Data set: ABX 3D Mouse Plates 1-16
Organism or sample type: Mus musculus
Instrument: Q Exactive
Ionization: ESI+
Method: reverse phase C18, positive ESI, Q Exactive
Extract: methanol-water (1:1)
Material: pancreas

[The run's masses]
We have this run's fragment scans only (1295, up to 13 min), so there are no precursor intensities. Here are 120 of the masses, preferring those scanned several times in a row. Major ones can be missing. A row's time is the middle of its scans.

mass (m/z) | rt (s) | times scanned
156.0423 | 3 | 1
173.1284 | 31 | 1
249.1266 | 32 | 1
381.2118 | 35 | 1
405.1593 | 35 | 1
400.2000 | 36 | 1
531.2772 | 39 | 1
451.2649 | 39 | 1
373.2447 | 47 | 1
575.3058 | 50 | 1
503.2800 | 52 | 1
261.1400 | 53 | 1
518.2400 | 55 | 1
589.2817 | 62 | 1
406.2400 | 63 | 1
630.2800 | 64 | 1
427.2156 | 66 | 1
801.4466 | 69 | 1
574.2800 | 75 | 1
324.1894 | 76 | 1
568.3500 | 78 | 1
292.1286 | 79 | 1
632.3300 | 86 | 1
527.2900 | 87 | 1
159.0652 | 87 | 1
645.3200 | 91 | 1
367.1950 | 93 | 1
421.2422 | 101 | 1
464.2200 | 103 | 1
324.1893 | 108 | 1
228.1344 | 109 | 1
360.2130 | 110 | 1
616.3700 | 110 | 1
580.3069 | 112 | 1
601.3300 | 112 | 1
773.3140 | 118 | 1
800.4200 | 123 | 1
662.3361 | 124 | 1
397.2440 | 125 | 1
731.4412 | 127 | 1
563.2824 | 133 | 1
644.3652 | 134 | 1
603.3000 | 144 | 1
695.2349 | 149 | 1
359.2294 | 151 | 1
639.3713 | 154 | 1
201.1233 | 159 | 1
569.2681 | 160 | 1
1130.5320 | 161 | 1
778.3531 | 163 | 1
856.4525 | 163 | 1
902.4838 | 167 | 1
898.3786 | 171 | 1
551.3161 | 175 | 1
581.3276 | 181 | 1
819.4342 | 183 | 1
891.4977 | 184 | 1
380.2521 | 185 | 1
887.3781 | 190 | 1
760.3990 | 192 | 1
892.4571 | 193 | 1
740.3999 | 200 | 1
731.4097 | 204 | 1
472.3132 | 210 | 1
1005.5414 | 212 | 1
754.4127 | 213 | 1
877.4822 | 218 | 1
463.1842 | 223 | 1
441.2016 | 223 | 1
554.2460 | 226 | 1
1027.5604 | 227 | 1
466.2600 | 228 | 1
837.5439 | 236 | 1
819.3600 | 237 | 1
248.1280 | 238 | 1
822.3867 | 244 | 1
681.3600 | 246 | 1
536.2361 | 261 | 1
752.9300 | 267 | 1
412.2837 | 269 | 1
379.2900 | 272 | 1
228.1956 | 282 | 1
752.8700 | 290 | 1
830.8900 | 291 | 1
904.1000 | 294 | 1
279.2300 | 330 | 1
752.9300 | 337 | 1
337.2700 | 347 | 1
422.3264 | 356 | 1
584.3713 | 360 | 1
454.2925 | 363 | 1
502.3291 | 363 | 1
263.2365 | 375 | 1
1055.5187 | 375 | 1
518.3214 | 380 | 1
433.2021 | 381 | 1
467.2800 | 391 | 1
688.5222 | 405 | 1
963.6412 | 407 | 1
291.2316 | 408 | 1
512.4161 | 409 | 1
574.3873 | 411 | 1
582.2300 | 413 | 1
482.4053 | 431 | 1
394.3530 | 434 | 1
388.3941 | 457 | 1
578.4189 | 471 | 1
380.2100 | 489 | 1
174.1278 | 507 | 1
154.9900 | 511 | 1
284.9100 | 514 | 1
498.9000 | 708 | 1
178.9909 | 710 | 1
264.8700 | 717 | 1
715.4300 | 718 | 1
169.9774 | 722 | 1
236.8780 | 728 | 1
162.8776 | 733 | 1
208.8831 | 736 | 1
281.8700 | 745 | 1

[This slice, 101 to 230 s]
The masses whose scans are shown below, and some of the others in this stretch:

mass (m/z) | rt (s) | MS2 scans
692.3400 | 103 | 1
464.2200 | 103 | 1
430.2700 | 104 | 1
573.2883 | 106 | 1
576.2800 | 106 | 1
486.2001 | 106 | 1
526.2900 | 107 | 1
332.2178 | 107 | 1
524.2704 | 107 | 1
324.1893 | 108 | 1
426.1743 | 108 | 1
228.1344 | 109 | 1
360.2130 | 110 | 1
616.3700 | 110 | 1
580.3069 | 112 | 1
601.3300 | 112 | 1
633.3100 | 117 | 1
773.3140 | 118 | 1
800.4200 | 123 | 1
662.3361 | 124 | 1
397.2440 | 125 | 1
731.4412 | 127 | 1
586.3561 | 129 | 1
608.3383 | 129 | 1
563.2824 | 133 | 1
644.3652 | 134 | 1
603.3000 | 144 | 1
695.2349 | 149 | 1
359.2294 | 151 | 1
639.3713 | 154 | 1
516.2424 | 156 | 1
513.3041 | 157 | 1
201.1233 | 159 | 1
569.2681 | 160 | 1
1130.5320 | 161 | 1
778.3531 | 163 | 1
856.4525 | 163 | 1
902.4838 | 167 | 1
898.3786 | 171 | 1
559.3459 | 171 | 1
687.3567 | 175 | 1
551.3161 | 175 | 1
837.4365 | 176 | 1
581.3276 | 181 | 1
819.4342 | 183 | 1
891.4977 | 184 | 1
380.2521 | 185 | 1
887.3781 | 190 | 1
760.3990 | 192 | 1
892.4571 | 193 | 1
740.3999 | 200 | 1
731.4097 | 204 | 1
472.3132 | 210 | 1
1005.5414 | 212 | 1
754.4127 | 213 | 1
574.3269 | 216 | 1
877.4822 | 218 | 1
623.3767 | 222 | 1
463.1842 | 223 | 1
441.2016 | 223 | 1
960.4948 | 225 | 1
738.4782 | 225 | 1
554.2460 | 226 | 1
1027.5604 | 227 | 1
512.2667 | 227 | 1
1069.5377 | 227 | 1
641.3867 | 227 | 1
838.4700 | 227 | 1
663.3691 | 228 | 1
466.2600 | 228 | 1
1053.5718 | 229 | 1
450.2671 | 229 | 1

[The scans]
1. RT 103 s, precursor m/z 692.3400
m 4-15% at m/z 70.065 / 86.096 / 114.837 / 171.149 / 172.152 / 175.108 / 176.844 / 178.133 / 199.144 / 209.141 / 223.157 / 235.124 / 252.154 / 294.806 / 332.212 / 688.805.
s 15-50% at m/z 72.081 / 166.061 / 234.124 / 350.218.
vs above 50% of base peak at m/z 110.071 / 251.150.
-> Fragments with one fitting formula: 171.149 C9H19N2O+, 110.071 C5H8N3+, 86.096 C5H12N+, 72.081 C4H10N+, 70.065 C4H8N+. Commonly read as 110.071 (histidine immonium), though other structures fit. No confident formula. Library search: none.

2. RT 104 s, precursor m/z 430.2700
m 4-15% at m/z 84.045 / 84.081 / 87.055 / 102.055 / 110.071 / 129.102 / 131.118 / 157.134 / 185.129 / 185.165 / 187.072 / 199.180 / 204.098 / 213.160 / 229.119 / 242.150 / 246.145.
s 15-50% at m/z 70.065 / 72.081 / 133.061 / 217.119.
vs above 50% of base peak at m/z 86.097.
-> Tentative formulas, best first: C24H36N3O4+ 0.65. The first would be C24H35N3O4 as [M+H]+. Assuming C24H36N3O4+: peaks explained: 246.145 C10H20N3O4+, 242.150 C11H20N3O3+, 229.119 C10H17N2O4+, 217.119 C9H17N2O4+, 213.160 C11H21N2O2+, 204.098 C7H14N3O4+, 199.180 C11H23N2O+, 187.072 C7H11N2O4+, 185.165 C10H21N2O+, 185.129 C9H17N2O2+, 157.134 C8H17N2O+, 133.061 C4H9N2O3+, 131.118 C6H15N2O+, 110.071 C5H8N3+, 102.055 C4H8NO2+, 87.055 C3H7N2O+, 86.097 C5H12N+, 84.081 C5H10N+, 84.045 C4H6NO+, 72.081 C4H10N+, 70.065 C4H8N+. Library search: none.

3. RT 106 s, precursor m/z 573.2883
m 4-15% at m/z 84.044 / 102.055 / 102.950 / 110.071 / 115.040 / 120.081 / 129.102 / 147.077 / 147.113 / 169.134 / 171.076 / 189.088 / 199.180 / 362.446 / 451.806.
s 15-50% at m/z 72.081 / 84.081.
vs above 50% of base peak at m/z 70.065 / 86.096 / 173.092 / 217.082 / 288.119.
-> Tentative composition C24H41N6O10+. Estimated probability 0.62.
Assigned peaks:
70.065 C4H8N+
72.081 C4H10N+
84.044 C4H6NO+
84.081 C5H10N+
86.096 C5H12N+
102.055 C4H8NO2+
110.071 C5H8N3+
115.040 C5H7O3+
120.081 C8H10N+
147.077 C5H11N2O3+
147.113 C6H15N2O2+
169.134 C9H17N2O+
171.076 C7H11N2O3+
173.092 C7H13N2O3+
199.180 C11H23N2O+
217.082 C8H13N2O5+
288.119 C11H18N3O6+

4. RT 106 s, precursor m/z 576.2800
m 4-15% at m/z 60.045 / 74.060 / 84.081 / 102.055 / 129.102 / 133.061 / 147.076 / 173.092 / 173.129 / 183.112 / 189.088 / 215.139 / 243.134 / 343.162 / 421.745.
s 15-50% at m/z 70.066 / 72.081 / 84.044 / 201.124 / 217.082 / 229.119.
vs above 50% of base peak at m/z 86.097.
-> Tentative composition C26H43N5NaO6S+. Another ion of the same compound would help confirm this. Estimated probability 0.56.
Assigned peaks:
60.045 C2H6NO+
70.066 C4H8N+
72.081 C4H10N+
74.060 C3H8NO+
84.044 C4H6NO+
84.081 C5H10N+
86.097 C5H12N+
102.055 C4H8NO2+
133.061 C4H9N2O3+
147.076 C5H11N2O3+
173.092 C7H13N2O3+
173.129 C8H17N2O2+
183.112 C9H15N2O2+
189.088 C7H13N2O4+
201.124 C9H17N2O3+
215.139 C10H19N2O3+
217.082 C8H13N2O5+
229.119 C10H17N2O4+
243.134 C11H19N2O4+

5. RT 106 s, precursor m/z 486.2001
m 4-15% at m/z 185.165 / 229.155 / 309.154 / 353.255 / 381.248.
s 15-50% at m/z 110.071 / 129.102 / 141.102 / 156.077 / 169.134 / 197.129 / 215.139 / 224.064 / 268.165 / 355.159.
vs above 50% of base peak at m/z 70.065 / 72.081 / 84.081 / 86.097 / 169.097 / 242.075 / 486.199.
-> Ion C18H33N5NaO7S+, likely [M+Na]+ of C18H33N5O7S; structure open. Another ion of the same compound would help confirm this. Estimated probability 0.73.
Assigned peaks:
70.065 C4H8N+
72.081 C4H10N+
84.081 C5H10N+
86.097 C5H12N+
110.071 C5H8N3+
141.102 C7H13N2O+
156.077 C6H10N3O2+
169.097 C8H13N2O2+
169.134 C9H17N2O+
185.165 C10H21N2O+
197.129 C10H17N2O2+
215.139 C10H19N2O3+
229.155 C11H21N2O3+
268.165 C13H22N3O3+
309.154 C12H22N4NaO4+ (C6H11NO3S lost)
355.159 C13H24N4NaO6+ (C5H9NOS lost)
486.199 C18H33N5NaO7S+ precursor

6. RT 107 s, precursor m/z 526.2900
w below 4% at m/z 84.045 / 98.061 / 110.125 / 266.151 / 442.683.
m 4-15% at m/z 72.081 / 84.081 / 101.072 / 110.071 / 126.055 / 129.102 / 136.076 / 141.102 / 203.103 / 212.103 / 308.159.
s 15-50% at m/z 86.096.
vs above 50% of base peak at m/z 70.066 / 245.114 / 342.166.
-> Tentatively CCC(C)C(N)C(=O)NC(C)C(=O)N1CCCC1C(=O)N1CCCC1C(=O)NC(CCC(=O)O)C(=O)O or a related isomer (C24H39N5O8, [M+H]+). Estimated probability 0.51.
Assigned peaks:
70.066 C4H8N+
72.081 C4H10N+
84.081 C5H10N+
86.096 C5H12N+
101.072 C4H9N2O+
110.071 C5H8N3+
126.055 C6H8NO2+
136.076 C8H10NO+
141.102 C7H13N2O+
203.103 C8H15N2O4+
212.103 C9H14N3O3+
245.114 C10H17N2O5+
342.166 C15H24N3O6+ (C9H16N2O2 lost)
Candidates for C24H39N5O8 [M+H]+, with the chance of each:
CCC(C)C(N)C(=O)NC(C)C(=O)N1CCCC1C(=O)N1CCCC1C(=O)NC(CCC(=O)O)C(=O)O 0.21
CC(C)CC(N)C(=O)NC(C)C(=O)N1CCCC1C(=O)N1CCCC1C(=O)NC(CCC(=O)O)C(=O)O (in silico) 0.03
not listed 0.76

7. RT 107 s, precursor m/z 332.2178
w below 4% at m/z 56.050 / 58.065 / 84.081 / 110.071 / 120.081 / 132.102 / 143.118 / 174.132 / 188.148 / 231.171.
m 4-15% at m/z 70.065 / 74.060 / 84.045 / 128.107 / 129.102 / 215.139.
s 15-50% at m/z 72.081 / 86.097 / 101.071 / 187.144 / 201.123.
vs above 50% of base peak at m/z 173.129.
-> Ion C15H30N3O5+, likely [M+H]+ of C15H29N3O5; structure open. Estimated probability 0.99.
Assigned peaks:
70.065 C4H8N+
72.081 C4H10N+
74.060 C3H8NO+
84.045 C4H6NO+
86.097 C5H12N+
101.071 C4H9N2O+
128.107 C7H14NO+
173.129 C8H17N2O2+ (C7H13NO3 lost)
187.144 C9H19N2O2+ (C6H11NO3 lost)
201.123 C9H17N2O3+ (C6H13NO2 lost)
215.139 C10H19N2O3+ (C5H11NO2 lost)
Candidates for C15H29N3O5 [M+H]+, with the chance of each:
Thr-Val-Leu, CC(C)CC(NC(=O)C(NC(=O)C(N)C(C)O)C(C)C)C(=O)O 0.20
Thr-Val-Ile, CCC(C)C(NC(=O)C(NC(=O)C(N)C(C)O)C(C)C)C(=O)O 0.14
not listed 0.66

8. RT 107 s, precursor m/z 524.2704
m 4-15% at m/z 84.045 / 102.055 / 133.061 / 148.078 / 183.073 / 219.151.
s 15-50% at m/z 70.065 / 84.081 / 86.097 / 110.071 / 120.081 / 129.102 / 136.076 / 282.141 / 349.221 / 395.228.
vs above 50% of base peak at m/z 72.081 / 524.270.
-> Ion C22H39N5NaO8+, likely [M+Na]+ of C22H39N5O8; structure open. Estimated probability 0.86.
Assigned peaks:
70.065 C4H8N+
72.081 C4H10N+
84.045 C4H6NO+
84.081 C5H10N+
86.097 C5H12N+
102.055 C4H8NO2+
110.071 C5H8N3+
120.081 C8H10N+
133.061 C4H9N2O3+
136.076 C8H10NO+
282.141 C8H20N5O6+
395.228 C17H32N4NaO5+ (C5H7NO3 lost)
524.270 C22H39N5NaO8+ precursor

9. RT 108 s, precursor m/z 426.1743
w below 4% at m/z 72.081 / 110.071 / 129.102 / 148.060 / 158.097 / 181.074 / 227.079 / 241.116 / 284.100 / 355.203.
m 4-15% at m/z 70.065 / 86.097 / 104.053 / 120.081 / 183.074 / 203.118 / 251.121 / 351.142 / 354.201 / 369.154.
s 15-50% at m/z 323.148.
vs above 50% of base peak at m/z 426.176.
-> Ion C19H25N5NaO5+, likely [M+Na]+ of C19H25N5O5; structure open. Estimated probability 0.90. Likely class: Polypeptides.
Assigned peaks:
70.065 C4H8N+
72.081 C4H10N+
86.097 C5H12N+
110.071 C5H8N3+
120.081 C8H10N+
158.097 C11H12N+
181.074 C10H10N2Na+
183.074 C6H12N2NaO3+
203.118 C12H15N2O+
227.079 C11H12N2NaO2+ (C8H13N3O3 lost)
241.116 C9H18N2NaO4+ (C10H7N3O lost)
323.148 C16H20N4NaO2+ (C3H5NO3 lost)
351.142 C17H20N4NaO3+ (C2H5NO2 lost)
369.154 C17H22N4NaO4+ (C2H3NO lost)
426.176 C19H25N5NaO5+ precursor
Candidates for C19H25N5O5 [M+Na]+, with the chance of each:
CC(N)C(=O)NC(C)C(=O)NC(Cc1c[nH]c2ccccc12)C(=O)NCC(=O)O (in silico) 0.21
not listed 0.79

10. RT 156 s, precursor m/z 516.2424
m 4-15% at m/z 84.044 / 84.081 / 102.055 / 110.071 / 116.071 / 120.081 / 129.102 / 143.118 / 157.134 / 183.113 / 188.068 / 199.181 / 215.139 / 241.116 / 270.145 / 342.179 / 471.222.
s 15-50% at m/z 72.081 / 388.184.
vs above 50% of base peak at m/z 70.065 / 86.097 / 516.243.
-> Fragments with one fitting formula: 157.134 C8H17N2O+, 143.118 C7H15N2O+, 120.081 C8H10N+, 116.071 C5H10NO2+, 110.071 C5H8N3+, 102.055 C4H8NO2+, 86.097 C5H12N+, 84.081 C5H10N+, 84.044 C4H6NO+, 72.081 C4H10N+, 70.065 C4H8N+. Commonly read as 86.097 (leucine or isoleucine immonium), 70.065 (proline immonium), though other structures fit. Tentative formulas, best first: C23H35N5NaO7+ 0.20. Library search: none.

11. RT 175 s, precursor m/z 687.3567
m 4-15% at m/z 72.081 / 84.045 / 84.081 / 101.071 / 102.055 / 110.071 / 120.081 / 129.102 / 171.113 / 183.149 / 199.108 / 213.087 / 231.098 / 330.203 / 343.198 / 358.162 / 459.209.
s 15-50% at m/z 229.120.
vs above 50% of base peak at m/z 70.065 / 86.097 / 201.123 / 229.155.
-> Ion C30H51N6O12+, likely [M+H]+ of C30H50N6O12; structure open. Estimated probability 0.80.
Assigned peaks:
70.065 C4H8N+
72.081 C4H10N+
84.045 C4H6NO+
84.081 C5H10N+
86.097 C5H12N+
101.071 C4H9N2O+
102.055 C4H8NO2+
110.071 C5H8N3+
120.081 C8H10N+
171.113 C8H15N2O2+
183.149 C10H19N2O+
199.108 C9H15N2O3+
201.123 C9H17N2O3+
213.087 C9H13N2O4+
229.120 C11H13N6+
229.155 C11H21N2O3+
231.098 C9H15N2O5+
330.203 C15H28N3O5+
343.198 C15H27N4O5+
358.162 C15H24N3O7+
459.209 C19H31N4O9+

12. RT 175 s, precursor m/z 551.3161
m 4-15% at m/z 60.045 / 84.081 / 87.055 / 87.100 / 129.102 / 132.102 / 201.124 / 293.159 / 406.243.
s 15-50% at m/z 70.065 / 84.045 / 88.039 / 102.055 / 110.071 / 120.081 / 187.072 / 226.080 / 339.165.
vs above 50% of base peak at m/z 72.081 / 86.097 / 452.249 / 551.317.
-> Tentative composition C24H44N6NaO7+. Another ion of the same compound would help confirm this. Estimated probability 0.51.
Assigned peaks:
60.045 C2H6NO+
70.065 C4H8N+
72.081 C4H10N+
84.045 C4H6NO+
84.081 C5H10N+
86.097 C5H12N+
87.055 C3H7N2O+
88.039 C3H6NO2+
102.055 C4H8NO2+
110.071 C5H8N3+
120.081 C8H10N+
132.102 C6H14NO2+
187.072 C7H11N2O4+
201.124 C9H17N2O3+
226.080 C7H13N3NaO4+
339.165 C13H24N4NaO5+
406.243 C18H33N5NaO4+ (C6H11NO3 lost)
452.249 C19H35N5NaO6+ (C5H9NO lost)
551.317 C24H44N6NaO7+ precursor

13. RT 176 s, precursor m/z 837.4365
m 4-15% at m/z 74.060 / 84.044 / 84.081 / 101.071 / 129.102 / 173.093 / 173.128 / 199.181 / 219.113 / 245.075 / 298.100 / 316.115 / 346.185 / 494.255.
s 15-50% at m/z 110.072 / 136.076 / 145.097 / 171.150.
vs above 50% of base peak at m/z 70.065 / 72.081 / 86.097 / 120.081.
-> Fragments with one fitting formula: 171.150 C9H19N2O+, 145.097 C6H13N2O2+, 136.076 C8H10NO+, 120.081 C8H10N+, 110.072 C5H8N3+, 101.071 C4H9N2O+, 86.097 C5H12N+, 84.081 C5H10N+, 84.044 C4H6NO+, 74.060 C3H8NO+, 72.081 C4H10N+, 70.065 C4H8N+. Commonly read as 136.076 (tyrosine immonium), 120.081 (phenylalanine immonium), 110.072 (histidine immonium), though other structures fit. No confident formula. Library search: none.

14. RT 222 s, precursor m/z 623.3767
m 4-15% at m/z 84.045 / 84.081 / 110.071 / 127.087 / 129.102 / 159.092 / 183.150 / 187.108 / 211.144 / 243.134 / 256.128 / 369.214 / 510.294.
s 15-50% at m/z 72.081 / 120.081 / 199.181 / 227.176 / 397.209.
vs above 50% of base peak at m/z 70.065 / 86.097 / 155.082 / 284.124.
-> Tentative composition C30H51N6O8+. Another ion of the same compound would help confirm this. Estimated probability 0.71.
Assigned peaks:
70.065 C4H8N+
72.081 C4H10N+
84.045 C4H6NO+
84.081 C5H10N+
86.097 C5H12N+
110.071 C5H8N3+
120.081 C8H10N+
127.087 C6H11N2O+
155.082 C7H11N2O2+
159.092 C10H11N2+
183.150 C10H19N2O+
187.108 C8H15N2O3+
199.181 C11H23N2O+
211.144 C11H19N2O2+
227.176 C12H23N2O2+
243.134 C11H19N2O4+
284.124 C12H18N3O5+
369.214 C17H29N4O5+
397.209 C18H29N4O6+
510.294 C24H40N5O7+ (C6H11NO lost)

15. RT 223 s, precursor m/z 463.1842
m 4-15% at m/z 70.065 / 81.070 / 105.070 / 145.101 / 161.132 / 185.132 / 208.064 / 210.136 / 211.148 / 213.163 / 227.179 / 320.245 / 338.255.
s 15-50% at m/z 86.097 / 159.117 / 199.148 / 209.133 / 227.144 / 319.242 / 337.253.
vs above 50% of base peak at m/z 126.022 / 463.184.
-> Tentatively Diferuloyl putrescine, COc1cc(C=CC(=O)NCCCCNC(=O)C=Cc2ccc(O)c(OC)c2)ccc1O (C24H28N2O6, [M+Na]+). Estimated probability 0.68.
Assigned peaks:
70.065 C4H8N+
81.070 C6H9+
86.097 C5H12N+
105.070 C8H9+
145.101 C11H13+
159.117 C12H15+
161.132 C12H17+
185.132 C14H17+
199.148 C15H19+
208.064 C13H8N2O+•
209.133 C16H17+
211.148 C16H19+
213.163 C16H21+
227.144 C16H19O+
227.179 C17H23+
463.184 C24H28N2NaO6+ precursor
Candidates for C24H28N2O6 [M+Na]+, with the chance of each:
Diferuloyl putrescine, COc1cc(C=CC(=O)NCCCCNC(=O)C=Cc2ccc(O)c(OC)c2)ccc1O 0.68
COc1ccc(C=CC(=O)NCCCCNC(=O)C=Cc2ccc(OC)c(O)c2)cc1O 0.04
not listed 0.28

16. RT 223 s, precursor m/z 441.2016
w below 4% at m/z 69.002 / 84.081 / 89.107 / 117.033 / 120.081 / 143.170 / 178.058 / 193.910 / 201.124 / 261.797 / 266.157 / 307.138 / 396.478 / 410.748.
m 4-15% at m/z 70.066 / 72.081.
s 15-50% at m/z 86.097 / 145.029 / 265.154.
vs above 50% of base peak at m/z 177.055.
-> Comes out with scan 15, and the two masses fit one molecule, C24H28N2O6, as [M+Na]+ there and [M+H]+ here. C24H28N2O6, [M+H]+: Diferuloyl putrescine or an isomer (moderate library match). COc1cc(C=CC(=O)NCCCCNC(=O)C=Cc2ccc(O)c(OC)c2)ccc1O.
Assigned peaks:
117.033 C8H5O+
145.029 C9H5O2+
177.055 C10H9O3+
265.154 C14H21N2O3+ (C10H8O3 lost)

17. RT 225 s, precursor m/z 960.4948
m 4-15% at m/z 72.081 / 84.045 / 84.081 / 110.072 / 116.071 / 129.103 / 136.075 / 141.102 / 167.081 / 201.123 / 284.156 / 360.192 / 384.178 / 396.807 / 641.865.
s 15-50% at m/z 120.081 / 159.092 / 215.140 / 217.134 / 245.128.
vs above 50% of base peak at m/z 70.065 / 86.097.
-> Fragments with one fitting formula: 167.081 C8H11N2O2+, 159.092 C10H11N2+, 141.102 C7H13N2O+, 120.081 C8H10N+, 116.071 C5H10NO2+, 86.097 C5H12N+, 84.081 C5H10N+, 84.045 C4H6NO+, 72.081 C4H10N+, 70.065 C4H8N+. Commonly read as 159.092 (tryptophan immonium), 120.081 (phenylalanine immonium), 86.097 (leucine or isoleucine immonium), though other structures fit. No confident formula. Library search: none.

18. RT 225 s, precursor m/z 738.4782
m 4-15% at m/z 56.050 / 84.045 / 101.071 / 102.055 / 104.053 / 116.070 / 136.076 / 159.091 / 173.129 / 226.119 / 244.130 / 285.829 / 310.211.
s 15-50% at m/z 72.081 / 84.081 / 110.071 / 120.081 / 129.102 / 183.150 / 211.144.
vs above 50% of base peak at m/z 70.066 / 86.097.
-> Ion C36H64N7O9+, likely [M+H]+ of C36H63N7O9; structure open. Estimated probability 0.84.
Assigned peaks:
56.050 C3H6N+
70.066 C4H8N+
72.081 C4H10N+
84.045 C4H6NO+
84.081 C5H10N+
86.097 C5H12N+
101.071 C4H9N2O+
102.055 C4H8NO2+
110.071 C5H8N3+
116.070 C5H10NO2+
120.081 C8H10N+
136.076 C8H10NO+
159.091 C10H11N2+
173.129 C8H17N2O2+
183.150 C10H19N2O+
211.144 C11H19N2O2+
226.119 C10H16N3O3+

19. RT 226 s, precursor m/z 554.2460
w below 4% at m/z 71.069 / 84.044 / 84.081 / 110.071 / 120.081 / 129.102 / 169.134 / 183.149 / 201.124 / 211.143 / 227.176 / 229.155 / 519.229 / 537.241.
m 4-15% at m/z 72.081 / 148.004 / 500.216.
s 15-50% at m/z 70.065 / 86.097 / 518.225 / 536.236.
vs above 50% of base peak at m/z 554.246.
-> Losses from the precursor: H2O to 536.236, 2 H2O to 518.225, 3 H2O to 500.216. Fragments with one fitting formula: 169.134 C9H17N2O+, 120.081 C8H10N+, 110.071 C5H8N3+, 86.097 C5H12N+, 72.081 C4H10N+, 70.065 C4H8N+. Commonly read as 120.081 (phenylalanine immonium), 110.071 (histidine immonium), 86.097 (leucine or isoleucine immonium), though other structures fit. No confident formula. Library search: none.

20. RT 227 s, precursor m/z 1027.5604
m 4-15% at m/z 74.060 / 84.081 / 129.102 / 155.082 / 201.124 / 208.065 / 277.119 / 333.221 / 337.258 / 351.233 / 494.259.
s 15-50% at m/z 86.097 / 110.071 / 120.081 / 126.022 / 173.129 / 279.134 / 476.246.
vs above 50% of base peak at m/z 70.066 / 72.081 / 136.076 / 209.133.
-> Ion C52H87N2O14S2+, likely [2M+H]+ of C26H43NO7S; structure open. Another ion of the same compound would help confirm this. Estimated probability 0.75.
Assigned peaks:
70.066 C4H8N+
72.081 C4H10N+
74.060 C3H8NO+
84.081 C5H10N+
86.097 C5H12N+
120.081 C8H10N+
126.022 C2H8NO3S+
136.076 C8H10NO+
155.082 C7H11N2O2+
173.129 C8H17N2O2+
201.124 C9H17N2O3+
208.065 C7H14NO4S+
277.119 C14H17N2O4+
279.134 C14H19N2O4+
337.258 C17H37O6+

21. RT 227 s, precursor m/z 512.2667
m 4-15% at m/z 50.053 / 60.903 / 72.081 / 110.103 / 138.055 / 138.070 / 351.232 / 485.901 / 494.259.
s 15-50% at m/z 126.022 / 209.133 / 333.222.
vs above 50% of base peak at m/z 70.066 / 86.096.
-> Ion C26H42NO7S+, likely [M+H]+ of C26H41NO7S; structure open. This scan alone may not settle the call. Estimated probability 0.75.
Assigned peaks:
70.066 C4H8N+
72.081 C4H10N+
86.096 C5H12N+
126.022 C2H8NO3S+
138.055 C7H8NO2+
209.133 C16H17+
333.222 C24H29O+
351.232 C24H31O2+
494.259 C26H40NO6S+ (H2O lost)

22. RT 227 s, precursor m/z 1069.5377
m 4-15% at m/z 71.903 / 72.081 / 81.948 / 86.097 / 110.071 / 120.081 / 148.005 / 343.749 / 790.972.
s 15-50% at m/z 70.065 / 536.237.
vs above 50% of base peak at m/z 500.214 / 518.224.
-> Fragments with one fitting formula: 120.081 C8H10N+, 110.071 C5H8N3+, 86.097 C5H12N+, 72.081 C4H10N+, 70.065 C4H8N+. Commonly read as 70.065 (proline immonium), though other structures fit. No confident formula. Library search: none.

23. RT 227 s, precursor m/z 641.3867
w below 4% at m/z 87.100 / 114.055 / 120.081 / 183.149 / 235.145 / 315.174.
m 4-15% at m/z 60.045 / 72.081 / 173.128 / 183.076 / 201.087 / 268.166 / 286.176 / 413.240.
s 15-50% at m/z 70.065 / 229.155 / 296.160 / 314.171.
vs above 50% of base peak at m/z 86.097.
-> Ion C30H53N6O9+, likely [M+H]+ of C30H52N6O9; structure open. Estimated probability 0.81.
Assigned peaks:
60.045 C2H6NO+
70.065 C4H8N+
72.081 C4H10N+
86.097 C5H12N+
173.128 C8H17N2O2+
183.076 C8H11N2O3+
201.087 C8H13N2O4+
229.155 C11H21N2O3+
268.166 C13H22N3O3+
286.176 C13H24N3O4+
296.160 C14H22N3O4+
314.171 C14H24N3O5+
413.240 C19H33N4O6+

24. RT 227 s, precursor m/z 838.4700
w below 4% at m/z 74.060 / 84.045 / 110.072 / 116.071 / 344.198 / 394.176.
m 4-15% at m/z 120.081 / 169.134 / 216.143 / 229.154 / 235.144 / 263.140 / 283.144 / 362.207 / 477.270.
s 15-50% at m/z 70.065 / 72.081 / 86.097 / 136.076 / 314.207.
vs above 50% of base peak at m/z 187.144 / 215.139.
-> Ion C43H64N7O10+, likely [M+H]+ of C43H63N7O10; structure open. Estimated probability 0.73.
Assigned peaks:
70.065 C4H8N+
72.081 C4H10N+
86.097 C5H12N+
120.081 C8H10N+
136.076 C8H10NO+
169.134 C9H17N2O+
187.144 C9H19N2O2+
215.139 C10H19N2O3+
229.154 C11H21N2O3+
235.144 C13H19N2O2+
263.140 C14H19N2O3+
283.144 C17H19N2O2+
314.207 C15H28N3O4+
362.207 C19H28N3O4+

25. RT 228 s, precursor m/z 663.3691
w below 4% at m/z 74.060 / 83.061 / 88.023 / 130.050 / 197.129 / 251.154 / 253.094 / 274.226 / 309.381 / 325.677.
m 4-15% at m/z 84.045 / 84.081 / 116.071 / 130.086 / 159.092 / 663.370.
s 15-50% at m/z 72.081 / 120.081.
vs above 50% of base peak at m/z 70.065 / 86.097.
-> Comes out with scan 23, and the two masses fit one molecule, C30H52N6O9, as [M+H]+ there and [M+Na]+ here. That would make the ion C30H52N6NaO9+.
Assigned peaks:
70.065 C4H8N+
72.081 C4H10N+
84.045 C4H6NO+
84.081 C5H10N+
86.097 C5H12N+
116.071 C5H10NO2+
120.081 C8H10N+
130.086 C6H12NO2+
159.092 C10H11N2+
663.370 C30H52N6NaO9+ precursor

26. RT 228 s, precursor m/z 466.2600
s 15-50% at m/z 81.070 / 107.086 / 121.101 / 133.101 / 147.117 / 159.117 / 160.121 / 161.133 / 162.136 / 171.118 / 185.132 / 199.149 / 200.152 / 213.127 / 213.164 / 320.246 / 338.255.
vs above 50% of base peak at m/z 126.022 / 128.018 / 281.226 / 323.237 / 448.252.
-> Fragments with one fitting formula: 159.117 C12H15+, 147.117 C11H15+, 133.101 C10H13+, 121.101 C9H13+, 107.086 C8H11+, 81.070 C6H9+. No confident formula. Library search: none.

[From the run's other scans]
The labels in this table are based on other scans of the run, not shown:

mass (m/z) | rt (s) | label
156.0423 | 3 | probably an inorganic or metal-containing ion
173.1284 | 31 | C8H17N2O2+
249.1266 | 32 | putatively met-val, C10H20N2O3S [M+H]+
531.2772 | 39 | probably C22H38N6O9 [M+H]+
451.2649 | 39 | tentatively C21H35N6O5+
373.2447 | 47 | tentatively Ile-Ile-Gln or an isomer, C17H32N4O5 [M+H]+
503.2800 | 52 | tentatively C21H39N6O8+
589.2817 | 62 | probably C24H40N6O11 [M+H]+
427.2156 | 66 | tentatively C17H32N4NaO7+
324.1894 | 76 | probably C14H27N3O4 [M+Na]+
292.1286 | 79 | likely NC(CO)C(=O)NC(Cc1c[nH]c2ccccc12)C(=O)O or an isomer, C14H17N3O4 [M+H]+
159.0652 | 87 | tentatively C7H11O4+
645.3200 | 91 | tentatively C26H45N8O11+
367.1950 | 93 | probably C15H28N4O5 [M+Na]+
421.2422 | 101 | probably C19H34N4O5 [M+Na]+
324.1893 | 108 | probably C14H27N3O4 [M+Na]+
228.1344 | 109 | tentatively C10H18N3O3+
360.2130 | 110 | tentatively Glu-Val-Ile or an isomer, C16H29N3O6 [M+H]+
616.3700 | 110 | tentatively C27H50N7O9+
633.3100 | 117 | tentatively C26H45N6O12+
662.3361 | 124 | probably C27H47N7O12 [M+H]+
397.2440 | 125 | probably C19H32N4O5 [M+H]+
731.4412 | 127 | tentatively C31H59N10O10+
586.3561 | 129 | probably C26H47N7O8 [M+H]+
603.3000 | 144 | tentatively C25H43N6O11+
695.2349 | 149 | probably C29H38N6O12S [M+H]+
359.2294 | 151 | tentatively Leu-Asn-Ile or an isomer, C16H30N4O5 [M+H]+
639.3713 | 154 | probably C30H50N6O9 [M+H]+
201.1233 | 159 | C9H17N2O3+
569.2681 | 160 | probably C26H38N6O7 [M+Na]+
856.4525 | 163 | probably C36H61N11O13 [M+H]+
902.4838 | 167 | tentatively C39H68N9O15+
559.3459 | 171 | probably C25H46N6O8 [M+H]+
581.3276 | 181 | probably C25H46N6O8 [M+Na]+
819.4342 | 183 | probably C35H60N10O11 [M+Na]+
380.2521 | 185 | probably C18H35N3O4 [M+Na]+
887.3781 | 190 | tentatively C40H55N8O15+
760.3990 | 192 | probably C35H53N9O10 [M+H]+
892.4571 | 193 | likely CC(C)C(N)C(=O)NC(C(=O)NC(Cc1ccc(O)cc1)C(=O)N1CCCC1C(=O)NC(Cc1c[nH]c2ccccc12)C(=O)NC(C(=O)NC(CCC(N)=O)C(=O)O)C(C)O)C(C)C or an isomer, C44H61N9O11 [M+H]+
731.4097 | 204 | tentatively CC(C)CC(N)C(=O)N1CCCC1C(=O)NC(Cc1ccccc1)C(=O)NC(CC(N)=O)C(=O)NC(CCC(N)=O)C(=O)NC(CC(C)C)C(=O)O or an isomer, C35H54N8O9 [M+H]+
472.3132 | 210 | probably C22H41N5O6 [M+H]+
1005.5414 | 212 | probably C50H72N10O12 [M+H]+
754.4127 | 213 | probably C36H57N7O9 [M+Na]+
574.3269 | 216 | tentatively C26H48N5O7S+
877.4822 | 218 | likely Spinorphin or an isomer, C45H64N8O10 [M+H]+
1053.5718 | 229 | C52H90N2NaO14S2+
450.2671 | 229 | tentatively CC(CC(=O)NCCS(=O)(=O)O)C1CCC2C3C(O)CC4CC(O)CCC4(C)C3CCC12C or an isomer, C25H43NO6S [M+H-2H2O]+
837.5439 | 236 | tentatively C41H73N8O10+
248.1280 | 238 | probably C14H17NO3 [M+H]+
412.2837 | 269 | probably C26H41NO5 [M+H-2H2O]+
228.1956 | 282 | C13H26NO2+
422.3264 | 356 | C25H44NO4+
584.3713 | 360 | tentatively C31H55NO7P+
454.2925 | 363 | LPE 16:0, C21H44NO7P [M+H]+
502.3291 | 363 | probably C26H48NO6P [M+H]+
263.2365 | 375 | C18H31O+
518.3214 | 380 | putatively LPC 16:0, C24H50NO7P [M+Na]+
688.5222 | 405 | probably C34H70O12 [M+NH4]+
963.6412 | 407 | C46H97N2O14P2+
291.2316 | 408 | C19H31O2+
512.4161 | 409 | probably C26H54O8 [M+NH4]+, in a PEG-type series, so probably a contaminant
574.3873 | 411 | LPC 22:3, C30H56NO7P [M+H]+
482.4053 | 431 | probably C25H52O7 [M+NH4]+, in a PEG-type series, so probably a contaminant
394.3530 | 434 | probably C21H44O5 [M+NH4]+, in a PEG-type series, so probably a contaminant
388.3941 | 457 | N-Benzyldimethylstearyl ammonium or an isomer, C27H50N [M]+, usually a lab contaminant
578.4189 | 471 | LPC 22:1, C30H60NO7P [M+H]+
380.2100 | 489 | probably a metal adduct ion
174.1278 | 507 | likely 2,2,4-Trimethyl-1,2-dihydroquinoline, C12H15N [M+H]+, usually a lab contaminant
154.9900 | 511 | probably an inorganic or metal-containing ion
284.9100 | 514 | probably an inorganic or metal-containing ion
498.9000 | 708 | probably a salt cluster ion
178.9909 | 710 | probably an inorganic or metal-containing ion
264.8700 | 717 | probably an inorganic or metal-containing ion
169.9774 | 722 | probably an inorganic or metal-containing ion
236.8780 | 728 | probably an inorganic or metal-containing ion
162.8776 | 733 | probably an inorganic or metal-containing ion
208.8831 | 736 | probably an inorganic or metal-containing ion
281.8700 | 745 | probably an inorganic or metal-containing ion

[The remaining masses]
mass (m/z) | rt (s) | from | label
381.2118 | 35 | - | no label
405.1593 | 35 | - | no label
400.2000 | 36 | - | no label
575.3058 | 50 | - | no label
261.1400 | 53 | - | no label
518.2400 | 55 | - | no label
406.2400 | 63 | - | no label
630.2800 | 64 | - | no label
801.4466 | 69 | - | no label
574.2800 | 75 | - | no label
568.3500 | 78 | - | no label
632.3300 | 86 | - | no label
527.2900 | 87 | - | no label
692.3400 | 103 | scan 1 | no label
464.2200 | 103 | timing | probably [M+H]+ of the molecule that gives 486.2001 (C18H33N5O7S)
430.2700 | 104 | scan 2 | no label
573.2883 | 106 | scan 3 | tentatively C24H41N6O10+
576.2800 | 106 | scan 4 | tentatively C26H43N5NaO6S+
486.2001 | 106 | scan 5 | probably C18H33N5O7S [M+Na]+
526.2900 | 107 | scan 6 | tentatively CCC(C)C(N)C(=O)NC(C)C(=O)N1CCCC1C(=O)N1CCCC1C(=O)NC(CCC(=O)O)C(=O)O or an isomer, C24H39N5O8 [M+H]+
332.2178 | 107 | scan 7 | probably C15H29N3O5 [M+H]+
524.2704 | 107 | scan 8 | probably C22H39N5O8 [M+Na]+
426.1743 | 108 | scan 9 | probably C19H25N5O5 [M+Na]+
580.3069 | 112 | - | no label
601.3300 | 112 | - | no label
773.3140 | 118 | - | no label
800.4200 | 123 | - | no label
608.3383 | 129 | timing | probably [M+Na]+ of the molecule that gives 586.3561 (C26H47N7O8)
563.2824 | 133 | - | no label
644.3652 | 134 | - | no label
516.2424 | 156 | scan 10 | no label
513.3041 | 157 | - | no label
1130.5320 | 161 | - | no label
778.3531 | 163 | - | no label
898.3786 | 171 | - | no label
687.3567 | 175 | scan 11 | probably C30H50N6O12 [M+H]+
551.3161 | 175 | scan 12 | tentatively C24H44N6NaO7+
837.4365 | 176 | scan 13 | no label
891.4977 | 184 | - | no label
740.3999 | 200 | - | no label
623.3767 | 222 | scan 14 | tentatively C30H51N6O8+
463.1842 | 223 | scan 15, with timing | probably [M+Na]+ of the molecule that gives 441.2016 (tentatively Diferuloyl putrescine or an isomer)
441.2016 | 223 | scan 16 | tentatively Diferuloyl putrescine or an isomer, C24H28N2O6 [M+H]+
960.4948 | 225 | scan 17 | no label
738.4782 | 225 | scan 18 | probably C36H63N7O9 [M+H]+
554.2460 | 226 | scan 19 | no label
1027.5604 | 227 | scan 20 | probably C26H43NO7S [2M+H]+
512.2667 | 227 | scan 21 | probably C26H41NO7S [M+H]+
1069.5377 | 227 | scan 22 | no label
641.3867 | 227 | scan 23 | probably C30H52N6O9 [M+H]+
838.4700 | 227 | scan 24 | probably C43H63N7O10 [M+H]+
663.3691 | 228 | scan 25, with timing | probably [M+Na]+ of the molecule that gives 641.3867 (C30H52N6O9)
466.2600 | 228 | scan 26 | no label
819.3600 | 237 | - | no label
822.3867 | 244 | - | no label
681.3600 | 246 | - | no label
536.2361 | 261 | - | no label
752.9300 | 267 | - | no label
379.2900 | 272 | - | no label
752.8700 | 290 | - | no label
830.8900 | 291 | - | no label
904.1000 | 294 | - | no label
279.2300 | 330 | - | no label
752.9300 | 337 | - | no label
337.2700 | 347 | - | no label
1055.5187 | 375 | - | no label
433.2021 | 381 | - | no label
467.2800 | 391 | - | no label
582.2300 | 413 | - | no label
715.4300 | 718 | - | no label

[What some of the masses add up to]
- At 106 s, 2 masses probably come from one molecule, C18H33N5O7S: 486.2001 [M+Na]+ and 464.2200 [M+H]+.
- At 129 s, 2 masses probably come from one molecule, C26H47N7O8: 586.3561 [M+H]+ and 608.3383 [M+Na]+.
- At 223 s, 2 masses probably come from one molecule, tentatively Diferuloyl putrescine or an isomer (C24H28N2O6): 441.2016 [M+H]+ and 463.1842 [M+Na]+.
- At 227 s, 2 masses probably come from one molecule, C30H52N6O9: 641.3867 [M+H]+ and 663.3691 [M+Na]+.